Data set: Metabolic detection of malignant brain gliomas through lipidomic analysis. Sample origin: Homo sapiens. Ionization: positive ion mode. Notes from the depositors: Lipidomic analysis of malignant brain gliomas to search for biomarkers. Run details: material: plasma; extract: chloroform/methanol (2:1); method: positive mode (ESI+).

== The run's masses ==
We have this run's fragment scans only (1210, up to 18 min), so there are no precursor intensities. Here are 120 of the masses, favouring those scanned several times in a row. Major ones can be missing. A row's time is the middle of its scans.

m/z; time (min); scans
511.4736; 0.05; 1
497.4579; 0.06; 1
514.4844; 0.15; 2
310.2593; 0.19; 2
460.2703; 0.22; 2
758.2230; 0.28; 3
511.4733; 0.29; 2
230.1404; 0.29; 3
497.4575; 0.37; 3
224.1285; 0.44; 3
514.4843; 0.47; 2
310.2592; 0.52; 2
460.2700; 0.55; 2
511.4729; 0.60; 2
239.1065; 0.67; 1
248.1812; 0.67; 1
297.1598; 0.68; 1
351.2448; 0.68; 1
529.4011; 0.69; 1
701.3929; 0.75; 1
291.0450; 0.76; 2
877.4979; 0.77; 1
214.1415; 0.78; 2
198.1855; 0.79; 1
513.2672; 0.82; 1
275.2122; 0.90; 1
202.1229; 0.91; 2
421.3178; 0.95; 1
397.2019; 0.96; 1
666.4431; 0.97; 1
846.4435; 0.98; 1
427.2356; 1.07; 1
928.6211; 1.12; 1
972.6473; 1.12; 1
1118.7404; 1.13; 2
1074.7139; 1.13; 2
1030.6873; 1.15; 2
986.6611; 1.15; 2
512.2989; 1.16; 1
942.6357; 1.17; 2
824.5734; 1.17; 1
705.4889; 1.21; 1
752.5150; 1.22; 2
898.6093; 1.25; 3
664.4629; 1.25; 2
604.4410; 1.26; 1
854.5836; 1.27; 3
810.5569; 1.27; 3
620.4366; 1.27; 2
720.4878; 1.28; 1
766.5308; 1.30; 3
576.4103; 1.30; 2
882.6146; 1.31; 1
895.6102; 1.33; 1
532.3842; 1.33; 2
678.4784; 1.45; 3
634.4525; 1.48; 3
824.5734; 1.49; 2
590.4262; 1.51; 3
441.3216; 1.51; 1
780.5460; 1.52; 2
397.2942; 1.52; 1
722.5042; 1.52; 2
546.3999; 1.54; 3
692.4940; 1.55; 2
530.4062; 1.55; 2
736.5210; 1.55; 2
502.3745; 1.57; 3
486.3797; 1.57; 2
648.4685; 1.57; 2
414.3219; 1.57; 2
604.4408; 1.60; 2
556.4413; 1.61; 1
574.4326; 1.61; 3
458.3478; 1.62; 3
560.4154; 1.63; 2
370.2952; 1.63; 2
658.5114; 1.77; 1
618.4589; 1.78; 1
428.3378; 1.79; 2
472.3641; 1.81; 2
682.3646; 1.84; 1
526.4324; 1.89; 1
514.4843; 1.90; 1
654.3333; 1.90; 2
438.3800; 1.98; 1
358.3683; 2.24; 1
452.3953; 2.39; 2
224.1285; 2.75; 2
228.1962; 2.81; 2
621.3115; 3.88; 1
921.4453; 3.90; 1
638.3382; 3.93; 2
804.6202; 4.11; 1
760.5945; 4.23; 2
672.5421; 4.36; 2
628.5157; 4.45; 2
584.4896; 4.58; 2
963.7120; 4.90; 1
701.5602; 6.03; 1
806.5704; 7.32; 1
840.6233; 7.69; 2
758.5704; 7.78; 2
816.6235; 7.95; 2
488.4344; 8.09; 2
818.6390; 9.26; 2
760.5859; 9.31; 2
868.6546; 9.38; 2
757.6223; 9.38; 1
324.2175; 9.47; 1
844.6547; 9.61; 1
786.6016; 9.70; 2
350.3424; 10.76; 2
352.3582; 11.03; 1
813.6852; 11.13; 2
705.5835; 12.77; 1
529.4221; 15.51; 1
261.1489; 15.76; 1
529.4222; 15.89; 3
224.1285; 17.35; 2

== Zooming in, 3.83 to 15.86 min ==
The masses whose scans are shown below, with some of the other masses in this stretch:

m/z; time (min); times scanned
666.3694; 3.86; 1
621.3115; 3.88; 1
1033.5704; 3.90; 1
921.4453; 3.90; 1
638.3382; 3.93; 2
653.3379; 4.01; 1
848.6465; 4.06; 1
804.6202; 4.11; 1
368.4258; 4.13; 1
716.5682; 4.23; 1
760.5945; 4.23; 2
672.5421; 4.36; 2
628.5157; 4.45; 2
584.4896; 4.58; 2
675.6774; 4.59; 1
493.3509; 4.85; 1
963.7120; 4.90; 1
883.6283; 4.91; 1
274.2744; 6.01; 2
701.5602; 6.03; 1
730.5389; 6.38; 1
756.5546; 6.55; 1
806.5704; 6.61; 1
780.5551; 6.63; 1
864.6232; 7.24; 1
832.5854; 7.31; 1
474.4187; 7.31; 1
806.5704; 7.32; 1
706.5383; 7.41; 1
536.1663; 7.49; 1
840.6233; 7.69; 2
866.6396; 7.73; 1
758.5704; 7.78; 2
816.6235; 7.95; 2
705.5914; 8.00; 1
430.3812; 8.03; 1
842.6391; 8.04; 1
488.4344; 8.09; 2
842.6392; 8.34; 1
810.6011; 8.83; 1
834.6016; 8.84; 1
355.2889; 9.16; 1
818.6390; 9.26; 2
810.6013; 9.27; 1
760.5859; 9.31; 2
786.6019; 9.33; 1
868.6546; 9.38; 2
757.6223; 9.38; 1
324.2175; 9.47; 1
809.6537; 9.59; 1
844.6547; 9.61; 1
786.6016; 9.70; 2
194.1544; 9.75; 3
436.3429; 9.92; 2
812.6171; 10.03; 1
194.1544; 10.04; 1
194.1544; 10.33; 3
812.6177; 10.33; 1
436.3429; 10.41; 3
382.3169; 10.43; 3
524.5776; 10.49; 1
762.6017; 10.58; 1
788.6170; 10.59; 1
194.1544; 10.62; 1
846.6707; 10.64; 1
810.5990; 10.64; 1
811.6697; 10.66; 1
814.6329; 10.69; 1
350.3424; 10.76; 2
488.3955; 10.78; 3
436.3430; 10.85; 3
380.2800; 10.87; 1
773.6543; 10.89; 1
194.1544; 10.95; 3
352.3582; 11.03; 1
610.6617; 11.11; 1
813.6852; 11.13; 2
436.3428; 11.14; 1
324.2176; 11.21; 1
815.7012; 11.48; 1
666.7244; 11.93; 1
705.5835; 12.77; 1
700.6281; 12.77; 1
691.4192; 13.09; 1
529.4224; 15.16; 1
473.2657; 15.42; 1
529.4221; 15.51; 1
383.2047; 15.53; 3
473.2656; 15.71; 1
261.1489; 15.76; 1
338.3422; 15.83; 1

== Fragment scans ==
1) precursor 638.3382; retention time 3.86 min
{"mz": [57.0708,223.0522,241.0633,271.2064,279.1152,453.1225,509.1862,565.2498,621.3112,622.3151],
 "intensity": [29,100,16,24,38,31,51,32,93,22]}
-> Tentatively CC(C)(C)c1ccc(OP2OCC3(CO2)COP(=O)(Oc2ccc(C(C)(C)C)cc2C(C)(C)C)OC3)c(C(C)(C)C)c1 (C33H50O7P2, [M+NH4]+). (p = 0.55).
Possible structures for C33H50O7P2 [M+NH4]+ (probability): CC(C)(C)c1ccc(OP2OCC3(CO2)COP(=O)(Oc2ccc(C(C)(C)C)cc2C(C)(C)C)OC3)c(C(C)(C)C)c1 55%; something else 45%
Assigned peaks: 57.0708 C4H9+; 223.0522 C11H12O3P+; 241.0633 C11H14O4P+; 271.2064 C19H27O+; 279.1152 C15H20O3P+; 509.1862 C25H35O7P2+ loss of C8H19N; 565.2498 C29H43O7P2+ loss of C4H11N; 621.3112 C33H51O7P2+ loss of NH3

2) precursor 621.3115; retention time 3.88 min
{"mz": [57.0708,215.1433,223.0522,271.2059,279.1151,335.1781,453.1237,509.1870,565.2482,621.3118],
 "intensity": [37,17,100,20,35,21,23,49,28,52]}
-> Comes out with scan 1, and the two masses fit one molecule, C33H50O7P2, as [M+NH4]+ there and [M+H]+ here. So this ion is probably C33H51O7P2+.
Assigned peaks: 57.0708 C4H9+; 215.1433 C15H19O+; 223.0522 C11H12O3P+; 271.2059 C19H27O+; 279.1151 C15H20O3P+; 335.1781 C19H28O3P+; 453.1237 C21H27O7P2+ loss of C12H24; 509.1870 C25H35O7P2+ loss of C8H16; 565.2482 C29H43O7P2+ loss of C4H8; 621.3118 C33H51O7P2+ (precursor)

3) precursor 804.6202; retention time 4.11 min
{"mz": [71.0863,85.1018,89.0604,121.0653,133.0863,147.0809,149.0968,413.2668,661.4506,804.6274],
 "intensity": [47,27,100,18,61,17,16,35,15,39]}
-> Ion C44H86NO11+, likely [M+NH4]+ of C44H82O11; structure open. (p = 0.92). Likely class: Phenol ethers.
Possible structures for C44H82O11 [M+NH4]+ (probability): CCCCCCCCCCCCCCCCCCc1ccc(OCCOCCOCCOCCOCCOCCOCCOCCOCCOCCO)cc1 44%; something else 56%
Assigned peaks: 71.0863 C5H11+; 85.1018 C6H13+; 121.0653 C8H9O+; 147.0809 C10H11O+; 149.0968 C10H13O+; 804.6274 C44H86NO11+ (precursor)

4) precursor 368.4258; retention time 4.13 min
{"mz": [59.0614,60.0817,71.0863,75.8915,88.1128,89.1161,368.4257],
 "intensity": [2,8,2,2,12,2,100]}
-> Composition C25H54N+; not identified further. (p = 0.95). Likely class: Organonitrogen compounds.
Possible structures for C25H54N [M]+ (probability): docosyl(trimethyl)azanium, CCCCCCCCCCCCCCCCCCCCCC[N+](C)(C)C 14%; diethyl-icosyl-methylazanium, CCCCCCCCCCCCCCCCCCCC[N+](C)(CC)CC 5%; something else 81%
Assigned peaks: 60.0817 C3H10N+; 71.0863 C5H11+; 88.1128 C5H14N+; 368.4257 C25H54N+ (precursor)

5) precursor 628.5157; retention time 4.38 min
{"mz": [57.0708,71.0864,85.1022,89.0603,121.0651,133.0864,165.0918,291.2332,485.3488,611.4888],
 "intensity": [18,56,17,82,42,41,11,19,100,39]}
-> Ion C36H70NO7+, likely [M+NH4]+ of C36H66O7; structure open. (p = 0.98).
Possible structures for C36H66O7 [M+NH4]+ (probability): CCCCCCCCCOCCOCCOCCOCCOCCOCCOc1ccc(CCCCCCCCC)cc1 (in silico) 9%; CCCCCCCCCCCCCCCCCCc1ccc(OCCOCCOCCOCCOCCOCCO)cc1 7%; something else 84%
Assigned peaks: 57.0708 C4H9+; 71.0864 C5H11+; 85.1022 C6H13+; 121.0651 C8H9O+; 165.0918 C10H13O2+; 291.2332 C19H31O2+; 485.3488 C27H49O7+ loss of C9H21N; 611.4888 C36H67O7+ loss of NH3

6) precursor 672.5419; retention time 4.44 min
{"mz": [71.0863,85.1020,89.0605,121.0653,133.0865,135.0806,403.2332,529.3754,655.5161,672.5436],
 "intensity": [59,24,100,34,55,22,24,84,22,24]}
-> Composition C38H74NO8+; not identified further. (p = 0.99).
Assigned peaks: 71.0863 C5H11+; 85.1020 C6H13+; 121.0653 C8H9O+; 135.0806 C9H11O+; 403.2332 C20H35O8+; 529.3754 C29H53O8+ loss of C9H21N; 655.5161 C38H71O8+ loss of NH3; 672.5436 C38H74NO8+ (precursor)

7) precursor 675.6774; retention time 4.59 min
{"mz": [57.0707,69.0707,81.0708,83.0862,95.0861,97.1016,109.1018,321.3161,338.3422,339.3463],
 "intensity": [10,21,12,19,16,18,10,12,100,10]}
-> Composition C44H87N2O2+; not identified further. (p = 0.99). Likely class: Fatty Acyls.
Assigned peaks: 57.0707 C4H9+; 69.0707 C5H9+; 81.0708 C6H9+; 83.0862 C6H11+; 95.0861 C7H11+; 97.1016 C7H13+; 109.1018 C8H13+; 321.3161 C22H41O+; 338.3422 C22H44NO+

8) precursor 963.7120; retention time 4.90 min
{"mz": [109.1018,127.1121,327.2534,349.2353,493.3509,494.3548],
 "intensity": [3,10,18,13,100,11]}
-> Composition C54H100NaO12+; not identified further. (p = 0.99). Likely class: Glycerolipids.
Assigned peaks: 127.1121 C8H15O+; 327.2534 C19H35O4+; 349.2353 C19H34NaO4+; 493.3509 C27H50NaO6+

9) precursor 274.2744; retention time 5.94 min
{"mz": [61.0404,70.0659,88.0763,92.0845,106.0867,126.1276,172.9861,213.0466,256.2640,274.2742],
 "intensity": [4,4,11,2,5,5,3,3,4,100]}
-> Ion C16H36NO2+, likely [M+H]+ of C16H35NO2; structure open. (p = 0.92).
Possible structures (probability): Lauryldiethanolamine, CCCCCCCCCCCCN(CCO)CCO as [M+H]+ 33%; Palmitic acid, CCCCCCCCCCCCCCCC(=O)O as [M+NH4]+ 32%; something else 35%
Assigned peaks: 70.0659 C4H8N+; 88.0763 C4H10NO+ loss of C12H26O; 106.0867 C4H12NO2+ loss of C12H24; 126.1276 C8H16N+; 256.2640 C16H34NO+ loss of H2O; 274.2742 C16H36NO2+ (precursor)

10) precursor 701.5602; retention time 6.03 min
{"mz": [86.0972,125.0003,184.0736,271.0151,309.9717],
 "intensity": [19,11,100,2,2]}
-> sphingomyelin; SM 34:2;O2; C39H77N2O6P; [M+H]+. Sum composition; the individual chains are not resolved.
Assigned peaks: 86.0972 C5H12N+; 125.0003 C2H6O4P+; 184.0736 C5H15NO4P+

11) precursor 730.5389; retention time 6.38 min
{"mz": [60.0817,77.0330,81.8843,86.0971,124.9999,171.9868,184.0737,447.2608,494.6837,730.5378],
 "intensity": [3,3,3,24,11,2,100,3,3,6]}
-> Level 3: PC 32:2 | C40H76NO8P | [M+H]+.
Assigned peaks: 86.0971 C5H12N+; 124.9999 C2H6O4P+; 184.0737 C5H15NO4P+; 730.5378 C40H77NO8P+ (precursor)

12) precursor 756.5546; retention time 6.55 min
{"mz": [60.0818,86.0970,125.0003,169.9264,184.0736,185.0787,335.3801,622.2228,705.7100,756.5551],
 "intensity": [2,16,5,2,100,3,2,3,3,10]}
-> Fragments are those of a phosphatidylcholine. Mass fits PC 34:3, C42H78NO8P, as [M+H]+.
Assigned peaks: 86.0970 C5H12N+; 125.0003 C2H6O4P+; 184.0736 C5H15NO4P+; 756.5551 C42H79NO8P+ (precursor)

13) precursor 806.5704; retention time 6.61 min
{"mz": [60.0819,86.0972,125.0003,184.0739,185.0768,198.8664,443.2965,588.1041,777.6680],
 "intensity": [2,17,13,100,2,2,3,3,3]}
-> [M+H]+ of PC 38:6, C46H80NO8P (rule-based lipid annotation).
Assigned peaks: 86.0972 C5H12N+; 125.0003 C2H6O4P+; 184.0739 C5H15NO4P+

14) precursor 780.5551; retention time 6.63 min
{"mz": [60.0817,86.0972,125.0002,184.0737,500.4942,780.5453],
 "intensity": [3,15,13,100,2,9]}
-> phosphatidylcholine; PC 36:5; C44H78NO8P; [M+H]+.
Assigned peaks: 86.0972 C5H12N+; 125.0002 C2H6O4P+; 184.0737 C5H15NO4P+

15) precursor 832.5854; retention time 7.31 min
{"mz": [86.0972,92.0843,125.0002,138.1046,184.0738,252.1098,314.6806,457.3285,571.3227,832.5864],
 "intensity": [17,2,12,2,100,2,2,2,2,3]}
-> phosphatidylcholine; PC 40:7; C48H82NO8P; [M+H]+.
Assigned peaks: 86.0972 C5H12N+; 125.0002 C2H6O4P+; 184.0738 C5H15NO4P+; 832.5864 C48H83NO8P+ (precursor)

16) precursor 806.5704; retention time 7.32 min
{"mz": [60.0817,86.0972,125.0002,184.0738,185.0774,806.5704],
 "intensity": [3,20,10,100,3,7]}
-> Fragments are those of a phosphatidylcholine. Mass fits PC 38:6, C46H80NO8P, as [M+H]+. Sum composition; the individual chains are not resolved.
Assigned peaks: 86.0972 C5H12N+; 125.0002 C2H6O4P+; 184.0738 C5H15NO4P+; 806.5704 C46H81NO8P+ (precursor)

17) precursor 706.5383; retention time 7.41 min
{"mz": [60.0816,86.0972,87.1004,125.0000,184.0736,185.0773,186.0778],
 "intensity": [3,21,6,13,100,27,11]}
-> PC 30:0, C38H76NO8P, [M+H]+; phosphatidylcholine by its class-specific fragments.
Assigned peaks: 86.0972 C5H12N+; 125.0000 C2H6O4P+; 184.0736 C5H15NO4P+

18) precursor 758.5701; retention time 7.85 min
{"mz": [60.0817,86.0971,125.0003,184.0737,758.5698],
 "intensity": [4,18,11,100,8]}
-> phosphatidylcholine; PC 34:2; C42H80NO8P; [M+H]+.
Assigned peaks: 60.0817 C3H10N+; 86.0971 C5H12N+; 125.0003 C2H6O4P+; 184.0737 C5H15NO4P+; 758.5698 C42H81NO8P+ (precursor)

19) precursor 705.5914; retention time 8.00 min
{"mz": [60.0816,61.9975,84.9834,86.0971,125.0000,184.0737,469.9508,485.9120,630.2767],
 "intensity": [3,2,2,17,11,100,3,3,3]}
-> [M+H]+ of SM 34:0;O2, C39H81N2O6P (rule-based lipid annotation). Sum composition; the individual chains are not resolved.
Assigned peaks: 86.0971 C5H12N+; 125.0000 C2H6O4P+; 184.0737 C5H15NO4P+

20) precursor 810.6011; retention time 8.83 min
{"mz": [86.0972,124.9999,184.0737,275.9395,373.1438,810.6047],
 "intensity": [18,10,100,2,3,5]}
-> Level 3: PC 38:4 | C46H84NO8P | [M+H]+.
Assigned peaks: 86.0972 C5H12N+; 124.9999 C2H6O4P+; 184.0737 C5H15NO4P+; 810.6047 C46H85NO8P+ (precursor)

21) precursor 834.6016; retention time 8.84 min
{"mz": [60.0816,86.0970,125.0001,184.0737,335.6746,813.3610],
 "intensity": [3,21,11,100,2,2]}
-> PC 40:6, C48H84NO8P, [M+H]+; phosphatidylcholine by its class-specific fragments.
Assigned peaks: 86.0970 C5H12N+; 125.0001 C2H6O4P+; 184.0737 C5H15NO4P+

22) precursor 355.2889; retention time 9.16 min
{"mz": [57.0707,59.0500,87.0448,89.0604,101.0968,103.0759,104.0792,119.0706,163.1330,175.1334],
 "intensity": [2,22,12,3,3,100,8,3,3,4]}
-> Ion C17H40NO6+, likely [M+NH4]+ of C17H36O6; structure open. What was isolated is the M+1 isotope of that ion. (p = 0.84)

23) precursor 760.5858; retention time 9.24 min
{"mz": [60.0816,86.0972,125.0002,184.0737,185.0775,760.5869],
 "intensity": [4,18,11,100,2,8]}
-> Lipid: PC 34:1 (C42H82NO8P, [M+H]+). Only the total of carbons and double bonds is known.
Assigned peaks: 86.0972 C5H12N+; 125.0002 C2H6O4P+; 184.0737 C5H15NO4P+; 760.5869 C42H83NO8P+ (precursor)

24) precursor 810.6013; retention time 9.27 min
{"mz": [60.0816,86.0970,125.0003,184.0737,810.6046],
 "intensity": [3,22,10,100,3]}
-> Level 3: PC 38:4 | C46H84NO8P | [M+H]+.
Assigned peaks: 86.0970 C5H12N+; 125.0003 C2H6O4P+; 184.0737 C5H15NO4P+; 810.6046 C46H85NO8P+ (precursor)

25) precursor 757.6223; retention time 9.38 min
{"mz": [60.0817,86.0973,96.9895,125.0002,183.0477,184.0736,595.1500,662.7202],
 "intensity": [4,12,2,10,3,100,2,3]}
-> Fragments are those of a sphingomyelin. Mass fits SM 38:2;O2, C43H85N2O6P, as [M+H]+.
Assigned peaks: 86.0973 C5H12N+; 125.0002 C2H6O4P+; 184.0736 C5H15NO4P+

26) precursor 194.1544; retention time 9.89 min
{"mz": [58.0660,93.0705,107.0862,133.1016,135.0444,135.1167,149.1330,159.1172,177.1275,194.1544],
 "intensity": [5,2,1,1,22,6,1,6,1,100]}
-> Ion C12H20NO+, likely [M+H]+ of C12H19NO; structure open.

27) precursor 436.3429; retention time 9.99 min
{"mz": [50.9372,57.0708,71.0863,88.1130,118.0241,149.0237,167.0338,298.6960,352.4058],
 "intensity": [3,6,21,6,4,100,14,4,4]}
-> Ion C26H46NO4+, likely [M+NH4]+ of C26H42O4; structure open. (p = 0.92). Likely class: Benzene and substituted derivatives.
Possible structures for C26H42O4 [M+NH4]+ (probability): Dinonyl phthalate, CCCCCCCCCOC(=O)c1ccccc1C(=O)OCCCCCCCCC 11%; Octyl decyl phthalate, CCCCCCCCCCOC(=O)c1ccccc1C(=O)OCCCCCCCC 5%; 1-O-heptyl 2-O-undecyl benzene-1,2-dicarboxylate, CCCCCCCCCCCOC(=O)c1ccccc1C(=O)OCCCCCCC 4%; bis(2-ethylheptyl) benzene-1,2-dicarboxylate, CCCCCC(CC)COC(=O)c1ccccc1C(=O)OCC(CC)CCCCC 3%; something else 77%
Assigned peaks: 57.0708 C4H9+; 71.0863 C5H11+; 149.0237 C8H5O3+; 167.0338 C8H7O4+

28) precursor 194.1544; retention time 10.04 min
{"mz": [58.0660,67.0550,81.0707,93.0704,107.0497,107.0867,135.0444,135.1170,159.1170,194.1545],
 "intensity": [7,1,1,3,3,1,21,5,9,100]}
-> Ion C12H20NO+, likely [M+H]+ of C12H19NO; structure open. (p = 0.73).
Assigned peaks: 58.0660 C3H8N+ loss of C9H12O; 67.0550 C5H7+ loss of C7H13NO; 81.0707 C6H9+ loss of C6H11NO; 93.0704 C7H9+ loss of C5H11NO; 107.0497 C7H7O+ loss of C5H13N; 107.0867 C8H11+ loss of C4H9NO; 135.1170 C10H15+ loss of C2H5NO; 159.1170 C12H15+ loss of H2O + NH3; 194.1545 C12H20NO+ (precursor)

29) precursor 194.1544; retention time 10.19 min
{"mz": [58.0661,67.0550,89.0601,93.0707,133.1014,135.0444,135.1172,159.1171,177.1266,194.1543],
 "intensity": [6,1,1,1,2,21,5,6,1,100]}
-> Ion C12H20NO+, likely [M+H]+ of C12H19NO; structure open.

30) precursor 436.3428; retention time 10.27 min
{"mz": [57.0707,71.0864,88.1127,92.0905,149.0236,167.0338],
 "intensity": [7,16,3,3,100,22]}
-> Ion C26H46NO4+, likely [M+NH4]+ of C26H42O4; structure open. (p = 0.93). Likely class: Benzene and substituted derivatives.
Possible structures for C26H42O4 [M+NH4]+ (probability): Dinonyl phthalate, CCCCCCCCCOC(=O)c1ccccc1C(=O)OCCCCCCCCC 11%; Octyl decyl phthalate, CCCCCCCCCCOC(=O)c1ccccc1C(=O)OCCCCCCCC 5%; 1-O-heptyl 2-O-undecyl benzene-1,2-dicarboxylate, CCCCCCCCCCCOC(=O)c1ccccc1C(=O)OCCCCCCC 4%; bis(2-ethylheptyl) benzene-1,2-dicarboxylate, CCCCCC(CC)COC(=O)c1ccccc1C(=O)OCC(CC)CCCCC 3%; something else 77%
Assigned peaks: 57.0707 C4H9+; 71.0864 C5H11+; 149.0236 C8H5O3+; 167.0338 C8H7O4+

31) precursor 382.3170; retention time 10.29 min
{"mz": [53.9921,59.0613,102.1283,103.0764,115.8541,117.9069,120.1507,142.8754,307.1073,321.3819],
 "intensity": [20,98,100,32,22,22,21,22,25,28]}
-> Fragments with one fitting formula: 103.0764 C5H11O2+, 102.1283 C6H16N+. No confident formula. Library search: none.

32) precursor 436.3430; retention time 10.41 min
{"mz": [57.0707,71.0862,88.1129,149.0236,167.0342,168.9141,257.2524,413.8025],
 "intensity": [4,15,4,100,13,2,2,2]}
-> Ion C26H46NO4+, likely [M+NH4]+ of C26H42O4; structure open. (p = 0.93). Likely class: Benzene and substituted derivatives.
Possible structures for C26H42O4 [M+NH4]+ (probability): Dinonyl phthalate, CCCCCCCCCOC(=O)c1ccccc1C(=O)OCCCCCCCCC 11%; Octyl decyl phthalate, CCCCCCCCCCOC(=O)c1ccccc1C(=O)OCCCCCCCC 5%; 1-O-heptyl 2-O-undecyl benzene-1,2-dicarboxylate, CCCCCCCCCCCOC(=O)c1ccccc1C(=O)OCCCCCCC 4%; bis(2-ethylheptyl) benzene-1,2-dicarboxylate, CCCCCC(CC)COC(=O)c1ccccc1C(=O)OCC(CC)CCCCC 3%; something else 77%
Assigned peaks: 71.0862 C5H11+; 149.0236 C8H5O3+; 167.0342 C8H7O4+

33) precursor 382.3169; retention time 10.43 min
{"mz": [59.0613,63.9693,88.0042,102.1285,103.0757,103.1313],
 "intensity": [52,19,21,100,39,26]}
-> Fragments with one fitting formula: 103.0757 C5H11O2+, 102.1285 C6H16N+. No confident formula. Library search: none.

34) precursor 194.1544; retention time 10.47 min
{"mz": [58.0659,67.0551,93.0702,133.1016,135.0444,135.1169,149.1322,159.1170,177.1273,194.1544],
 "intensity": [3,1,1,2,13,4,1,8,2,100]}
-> Ion C12H20NO+, likely [M+H]+ of C12H19NO; structure open. (p = 0.72).
Assigned peaks: 58.0659 C3H8N+ loss of C9H12O; 67.0551 C5H7+ loss of C7H13NO; 93.0702 C7H9+ loss of C5H11NO; 133.1016 C10H13+ loss of C2H7NO; 135.1169 C10H15+ loss of C2H5NO; 149.1322 C11H17+ loss of CH3NO; 159.1170 C12H15+ loss of H2O + NH3; 177.1273 C12H17O+ loss of NH3; 194.1544 C12H20NO+ (precursor)

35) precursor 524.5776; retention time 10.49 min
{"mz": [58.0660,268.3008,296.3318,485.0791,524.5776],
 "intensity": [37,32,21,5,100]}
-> Best ion formula, uncertain: C35H74NO+. (p = 0.89).
Possible structures for C35H73NO [M+H]+ (probability): 3-dotriacontoxypropan-1-amine, CCCCCCCCCCCCCCCCCCCCCCCCCCCCCCCCOCCCN 8%; N-heptadecyl-N-octadecylhydroxylamine, CCCCCCCCCCCCCCCCCCN(O)CCCCCCCCCCCCCCCCC 3%; something else 89%
Assigned peaks: 58.0660 C3H8N+; 268.3008 C18H38N+; 296.3318 C20H42N+; 524.5776 C35H74NO+ (precursor)

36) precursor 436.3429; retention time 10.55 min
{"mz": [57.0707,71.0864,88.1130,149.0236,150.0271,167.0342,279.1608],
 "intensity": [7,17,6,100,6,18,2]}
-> Ion C26H46NO4+, likely [M+NH4]+ of C26H42O4; structure open. (p = 0.92). Likely class: Benzene and substituted derivatives.
Possible structures for C26H42O4 [M+NH4]+ (probability): Dinonyl phthalate, CCCCCCCCCOC(=O)c1ccccc1C(=O)OCCCCCCCCC 11%; Octyl decyl phthalate, CCCCCCCCCCOC(=O)c1ccccc1C(=O)OCCCCCCCC 5%; 1-O-heptyl 2-O-undecyl benzene-1,2-dicarboxylate, CCCCCCCCCCCOC(=O)c1ccccc1C(=O)OCCCCCCC 4%; bis(2-ethylheptyl) benzene-1,2-dicarboxylate, CCCCCC(CC)COC(=O)c1ccccc1C(=O)OCC(CC)CCCCC 3%; something else 77%
Assigned peaks: 57.0707 C4H9+; 71.0864 C5H11+; 149.0236 C8H5O3+; 167.0342 C8H7O4+

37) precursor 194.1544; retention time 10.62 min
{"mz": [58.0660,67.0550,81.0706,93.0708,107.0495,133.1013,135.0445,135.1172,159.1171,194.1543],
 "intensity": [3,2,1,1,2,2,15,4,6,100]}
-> Ion C12H20NO+, likely [M+H]+ of C12H19NO; structure open. (p = 0.73).
Assigned peaks: 58.0660 C3H8N+ loss of C9H12O; 67.0550 C5H7+ loss of C7H13NO; 81.0706 C6H9+ loss of C6H11NO; 93.0708 C7H9+ loss of C5H11NO; 107.0495 C7H7O+ loss of C5H13N; 133.1013 C10H13+ loss of C2H7NO; 135.1172 C10H15+ loss of C2H5NO; 159.1171 C12H15+ loss of H2O + NH3; 194.1543 C12H20NO+ (precursor)

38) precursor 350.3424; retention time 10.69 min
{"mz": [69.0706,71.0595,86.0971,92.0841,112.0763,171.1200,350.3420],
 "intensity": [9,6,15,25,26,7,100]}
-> Ion C23H44NO+, likely [M+H]+ of C23H43NO; structure open. (p = 0.88). Likely class: Piperidines.
Assigned peaks: 69.0706 C5H9+; 86.0971 C5H12N+; 112.0763 C6H10NO+; 350.3420 C23H44NO+ (precursor)

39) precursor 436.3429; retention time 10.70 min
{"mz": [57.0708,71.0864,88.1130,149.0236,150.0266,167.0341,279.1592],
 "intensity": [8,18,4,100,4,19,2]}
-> Ion C26H46NO4+, likely [M+NH4]+ of C26H42O4; structure open. (p = 0.93). Likely class: Benzene and substituted derivatives.
Possible structures for C26H42O4 [M+NH4]+ (probability): Dinonyl phthalate, CCCCCCCCCOC(=O)c1ccccc1C(=O)OCCCCCCCCC 11%; Octyl decyl phthalate, CCCCCCCCCCOC(=O)c1ccccc1C(=O)OCCCCCCCC 5%; 1-O-heptyl 2-O-undecyl benzene-1,2-dicarboxylate, CCCCCCCCCCCOC(=O)c1ccccc1C(=O)OCCCCCCC 4%; bis(2-ethylheptyl) benzene-1,2-dicarboxylate, CCCCCC(CC)COC(=O)c1ccccc1C(=O)OCC(CC)CCCCC 3%; something else 77%
Assigned peaks: 57.0708 C4H9+; 71.0864 C5H11+; 149.0236 C8H5O3+; 167.0341 C8H7O4+

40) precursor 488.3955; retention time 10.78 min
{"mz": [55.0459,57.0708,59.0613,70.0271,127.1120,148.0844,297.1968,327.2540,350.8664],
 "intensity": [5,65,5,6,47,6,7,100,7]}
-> Best ion formula, uncertain: C27H54NO6+.
Assigned peaks: 57.0708 C4H9+; 127.1120 C8H15O+; 327.2540 C19H35O4+ loss of C8H19NO2

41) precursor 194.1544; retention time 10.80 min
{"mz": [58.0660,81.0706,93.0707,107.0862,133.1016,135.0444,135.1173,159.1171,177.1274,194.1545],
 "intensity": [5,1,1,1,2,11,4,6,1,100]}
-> Ion C12H20NO+, likely [M+H]+ of C12H19NO; structure open. (p = 0.73).
Assigned peaks: 58.0660 C3H8N+ loss of C9H12O; 81.0706 C6H9+ loss of C6H11NO; 93.0707 C7H9+ loss of C5H11NO; 107.0862 C8H11+ loss of C4H9NO; 133.1016 C10H13+ loss of C2H7NO; 135.1173 C10H15+ loss of C2H5NO; 159.1171 C12H15+ loss of H2O + NH3; 177.1274 C12H17O+ loss of NH3; 194.1545 C12H20NO+ (precursor)

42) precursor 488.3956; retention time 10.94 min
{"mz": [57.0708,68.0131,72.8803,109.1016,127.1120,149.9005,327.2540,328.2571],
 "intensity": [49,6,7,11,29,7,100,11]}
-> Best ion formula, uncertain: C27H54NO6+.
Assigned peaks: 57.0708 C4H9+; 109.1016 C8H13+; 127.1120 C8H15O+; 327.2540 C19H35O4+ loss of C8H19NO2

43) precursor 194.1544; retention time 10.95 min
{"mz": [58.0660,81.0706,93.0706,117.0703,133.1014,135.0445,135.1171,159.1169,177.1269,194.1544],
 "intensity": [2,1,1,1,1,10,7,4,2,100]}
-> Ion C12H20NO+, likely [M+H]+ of C12H19NO; structure open. (p = 0.72).
Assigned peaks: 58.0660 C3H8N+ loss of C9H12O; 81.0706 C6H9+ loss of C6H11NO; 93.0706 C7H9+ loss of C5H11NO; 117.0703 C9H9+; 133.1014 C10H13+ loss of C2H7NO; 135.1171 C10H15+ loss of C2H5NO; 159.1169 C12H15+ loss of H2O + NH3; 194.1544 C12H20NO+ (precursor)

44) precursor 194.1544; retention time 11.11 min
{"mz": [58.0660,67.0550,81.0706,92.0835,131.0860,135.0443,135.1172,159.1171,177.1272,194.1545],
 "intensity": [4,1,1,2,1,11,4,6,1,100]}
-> Ion C12H20NO+, likely [M+H]+ of C12H19NO; structure open. (p = 0.72).
Assigned peaks: 58.0660 C3H8N+ loss of C9H12O; 67.0550 C5H7+ loss of C7H13NO; 81.0706 C6H9+ loss of C6H11NO; 131.0860 C10H11+; 135.1172 C10H15+ loss of C2H5NO; 159.1171 C12H15+ loss of H2O + NH3; 177.1272 C12H17O+ loss of NH3; 194.1545 C12H20NO+ (precursor)

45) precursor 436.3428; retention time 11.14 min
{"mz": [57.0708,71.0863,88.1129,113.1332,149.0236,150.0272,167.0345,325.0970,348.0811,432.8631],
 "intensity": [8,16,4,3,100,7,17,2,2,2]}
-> Ion C26H46NO4+, likely [M+NH4]+ of C26H42O4; structure open. (p = 0.92). Likely class: Benzene and substituted derivatives.
Possible structures for C26H42O4 [M+NH4]+ (probability): Dinonyl phthalate, CCCCCCCCCOC(=O)c1ccccc1C(=O)OCCCCCCCCC 11%; Octyl decyl phthalate, CCCCCCCCCCOC(=O)c1ccccc1C(=O)OCCCCCCCC 5%; 1-O-heptyl 2-O-undecyl benzene-1,2-dicarboxylate, CCCCCCCCCCCOC(=O)c1ccccc1C(=O)OCCCCCCC 4%; bis(2-ethylheptyl) benzene-1,2-dicarboxylate, CCCCCC(CC)COC(=O)c1ccccc1C(=O)OCC(CC)CCCCC 3%; something else 77%
Assigned peaks: 57.0708 C4H9+; 71.0863 C5H11+; 149.0236 C8H5O3+; 167.0345 C8H7O4+

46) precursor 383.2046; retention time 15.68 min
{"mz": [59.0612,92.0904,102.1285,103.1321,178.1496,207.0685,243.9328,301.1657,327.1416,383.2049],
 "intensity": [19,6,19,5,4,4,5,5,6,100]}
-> Best ion formula, uncertain: C18H32NaO7+. A better scan would help confirm this.

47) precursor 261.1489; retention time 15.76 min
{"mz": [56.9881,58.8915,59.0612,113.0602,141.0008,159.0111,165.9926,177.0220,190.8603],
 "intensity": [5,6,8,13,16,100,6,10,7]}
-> Fragments with one fitting formula: 113.0602 C6H9O2+, 59.0612 C2H7N2+. No confident formula. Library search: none.

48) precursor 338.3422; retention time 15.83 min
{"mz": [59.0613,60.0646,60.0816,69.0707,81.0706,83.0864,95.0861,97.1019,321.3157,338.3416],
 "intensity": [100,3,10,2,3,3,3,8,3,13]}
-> Best ion formula, uncertain: C22H44NO+. The call may need more than this one scan. Some main peaks are unassigned, so the spectrum may be mixed.

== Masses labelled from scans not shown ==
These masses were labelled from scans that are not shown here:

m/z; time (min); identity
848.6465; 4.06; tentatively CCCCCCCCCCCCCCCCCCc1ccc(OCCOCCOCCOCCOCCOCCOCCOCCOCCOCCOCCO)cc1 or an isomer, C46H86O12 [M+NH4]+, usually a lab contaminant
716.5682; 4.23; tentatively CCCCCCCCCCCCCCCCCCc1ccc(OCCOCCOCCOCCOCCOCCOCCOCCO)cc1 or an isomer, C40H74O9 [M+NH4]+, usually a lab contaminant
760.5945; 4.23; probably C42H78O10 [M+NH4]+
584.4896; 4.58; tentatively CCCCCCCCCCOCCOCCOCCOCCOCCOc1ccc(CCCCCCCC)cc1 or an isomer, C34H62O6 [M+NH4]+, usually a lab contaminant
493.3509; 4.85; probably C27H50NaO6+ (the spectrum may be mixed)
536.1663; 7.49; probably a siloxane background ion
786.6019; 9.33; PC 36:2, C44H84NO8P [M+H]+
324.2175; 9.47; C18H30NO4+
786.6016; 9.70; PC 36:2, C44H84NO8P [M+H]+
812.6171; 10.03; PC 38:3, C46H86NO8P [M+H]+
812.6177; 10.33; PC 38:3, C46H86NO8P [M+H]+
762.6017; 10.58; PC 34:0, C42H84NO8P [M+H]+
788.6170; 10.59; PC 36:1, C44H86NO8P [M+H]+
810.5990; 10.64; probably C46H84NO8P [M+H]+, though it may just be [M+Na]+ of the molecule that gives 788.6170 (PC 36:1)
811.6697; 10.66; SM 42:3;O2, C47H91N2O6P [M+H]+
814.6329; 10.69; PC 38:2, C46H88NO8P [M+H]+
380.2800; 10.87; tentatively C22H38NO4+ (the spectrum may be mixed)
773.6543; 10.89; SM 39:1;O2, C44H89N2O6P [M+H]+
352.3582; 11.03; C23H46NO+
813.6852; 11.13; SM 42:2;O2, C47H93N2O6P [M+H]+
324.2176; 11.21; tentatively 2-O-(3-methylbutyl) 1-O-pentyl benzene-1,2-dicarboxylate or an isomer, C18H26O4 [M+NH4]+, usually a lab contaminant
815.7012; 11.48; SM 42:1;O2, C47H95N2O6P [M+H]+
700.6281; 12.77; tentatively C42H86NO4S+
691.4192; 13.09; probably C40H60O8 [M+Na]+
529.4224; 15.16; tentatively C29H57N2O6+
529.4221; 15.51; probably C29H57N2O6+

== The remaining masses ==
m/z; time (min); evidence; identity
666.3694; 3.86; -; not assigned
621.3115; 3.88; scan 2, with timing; probably [M+H]+ of the molecule that gives 638.3382 (C33H50O7P2), usually a lab contaminant
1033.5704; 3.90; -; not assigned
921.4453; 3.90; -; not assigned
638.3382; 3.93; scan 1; tentatively CC(C)(C)c1ccc(OP2OCC3(CO2)COP(=O)(Oc2ccc(C(C)(C)C)cc2C(C)(C)C)OC3)c(C(C)(C)C)c1, C33H50O7P2 [M+NH4]+, usually a lab contaminant
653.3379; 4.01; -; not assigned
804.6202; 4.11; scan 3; probably C44H82O11 [M+NH4]+
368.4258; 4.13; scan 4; C25H54N+
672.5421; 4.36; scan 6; C38H74NO8+
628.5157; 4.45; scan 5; probably C36H66O7 [M+NH4]+
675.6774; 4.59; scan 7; C44H87N2O2+
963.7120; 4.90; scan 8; C54H100NaO12+
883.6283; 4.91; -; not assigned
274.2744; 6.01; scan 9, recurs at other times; probably C16H35NO2 [M+H]+ (perhaps background, or a peak's tail)
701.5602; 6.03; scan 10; SM 34:2;O2, C39H77N2O6P [M+H]+
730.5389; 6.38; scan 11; PC 32:2, C40H76NO8P [M+H]+
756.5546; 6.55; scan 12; PC 34:3, C42H78NO8P [M+H]+
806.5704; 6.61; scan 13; PC 38:6, C46H80NO8P [M+H]+
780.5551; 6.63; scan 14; PC 36:5, C44H78NO8P [M+H]+
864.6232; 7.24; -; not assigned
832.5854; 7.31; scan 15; PC 40:7, C48H82NO8P [M+H]+
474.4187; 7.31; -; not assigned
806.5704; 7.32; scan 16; PC 38:6, C46H80NO8P [M+H]+
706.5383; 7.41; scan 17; PC 30:0, C38H76NO8P [M+H]+
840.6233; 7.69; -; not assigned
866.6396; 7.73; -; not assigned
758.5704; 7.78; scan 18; PC 34:2, C42H80NO8P [M+H]+
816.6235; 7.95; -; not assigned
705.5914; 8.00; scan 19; SM 34:0;O2, C39H81N2O6P [M+H]+
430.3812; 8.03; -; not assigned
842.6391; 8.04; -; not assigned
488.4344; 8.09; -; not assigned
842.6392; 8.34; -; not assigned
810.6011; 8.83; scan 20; PC 38:4, C46H84NO8P [M+H]+
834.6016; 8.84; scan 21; PC 40:6, C48H84NO8P [M+H]+
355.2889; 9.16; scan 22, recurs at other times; perhaps an isotope peak of C17H40NO6+ (perhaps background, or a peak's tail)
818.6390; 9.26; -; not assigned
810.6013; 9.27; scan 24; PC 38:4, C46H84NO8P [M+H]+
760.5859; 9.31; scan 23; PC 34:1, C42H82NO8P [M+H]+
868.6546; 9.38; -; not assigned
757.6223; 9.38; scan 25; SM 38:2;O2, C43H85N2O6P [M+H]+
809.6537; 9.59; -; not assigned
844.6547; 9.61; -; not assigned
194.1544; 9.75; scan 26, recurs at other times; probably C12H19NO [M+H]+ (perhaps background, or a peak's tail)
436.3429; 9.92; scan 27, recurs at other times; probably C26H42O4 [M+NH4]+ (perhaps background, or a peak's tail)
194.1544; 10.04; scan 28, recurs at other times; probably C12H19NO [M+H]+ (perhaps background, or a peak's tail)
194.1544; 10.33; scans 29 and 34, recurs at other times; probably C12H19NO [M+H]+ (perhaps background, or a peak's tail)
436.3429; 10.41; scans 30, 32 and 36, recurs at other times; probably C26H42O4 [M+NH4]+ (perhaps background, or a peak's tail)
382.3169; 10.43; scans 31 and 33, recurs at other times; not assigned (perhaps background, or a peak's tail)
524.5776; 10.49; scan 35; tentatively C35H74NO+
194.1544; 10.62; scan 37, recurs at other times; probably C12H19NO [M+H]+ (perhaps background, or a peak's tail)
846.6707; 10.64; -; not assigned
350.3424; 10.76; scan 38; probably C23H43NO [M+H]+
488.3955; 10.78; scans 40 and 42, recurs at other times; tentatively C27H54NO6+ (perhaps background, or a peak's tail)
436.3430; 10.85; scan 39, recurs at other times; probably C26H42O4 [M+NH4]+ (perhaps background, or a peak's tail)
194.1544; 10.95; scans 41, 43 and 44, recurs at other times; probably C12H19NO [M+H]+ (perhaps background, or a peak's tail)
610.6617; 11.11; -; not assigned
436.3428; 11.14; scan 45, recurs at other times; probably C26H42O4 [M+NH4]+ (perhaps background, or a peak's tail)
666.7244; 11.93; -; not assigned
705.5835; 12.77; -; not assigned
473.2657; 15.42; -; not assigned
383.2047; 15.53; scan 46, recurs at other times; tentatively C18H32NaO7+ (perhaps background, or a peak's tail)
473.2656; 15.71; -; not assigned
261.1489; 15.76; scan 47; not assigned
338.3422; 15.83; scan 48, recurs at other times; tentatively C22H44NO+ (the spectrum may be mixed) (perhaps background, or a peak's tail)

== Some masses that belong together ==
- At 3.93 min, 2 masses probably come from one molecule, tentatively CC(C)(C)c1ccc(OP2OCC3(CO2)COP(=O)(Oc2ccc(C(C)(C)C)cc2C(C)(C)C)OC3)c(C(C)(C)C)c1 (C33H50O7P2), usually a lab contaminant: 638.3382 [M+NH4]+ and 621.3115 [M+H]+.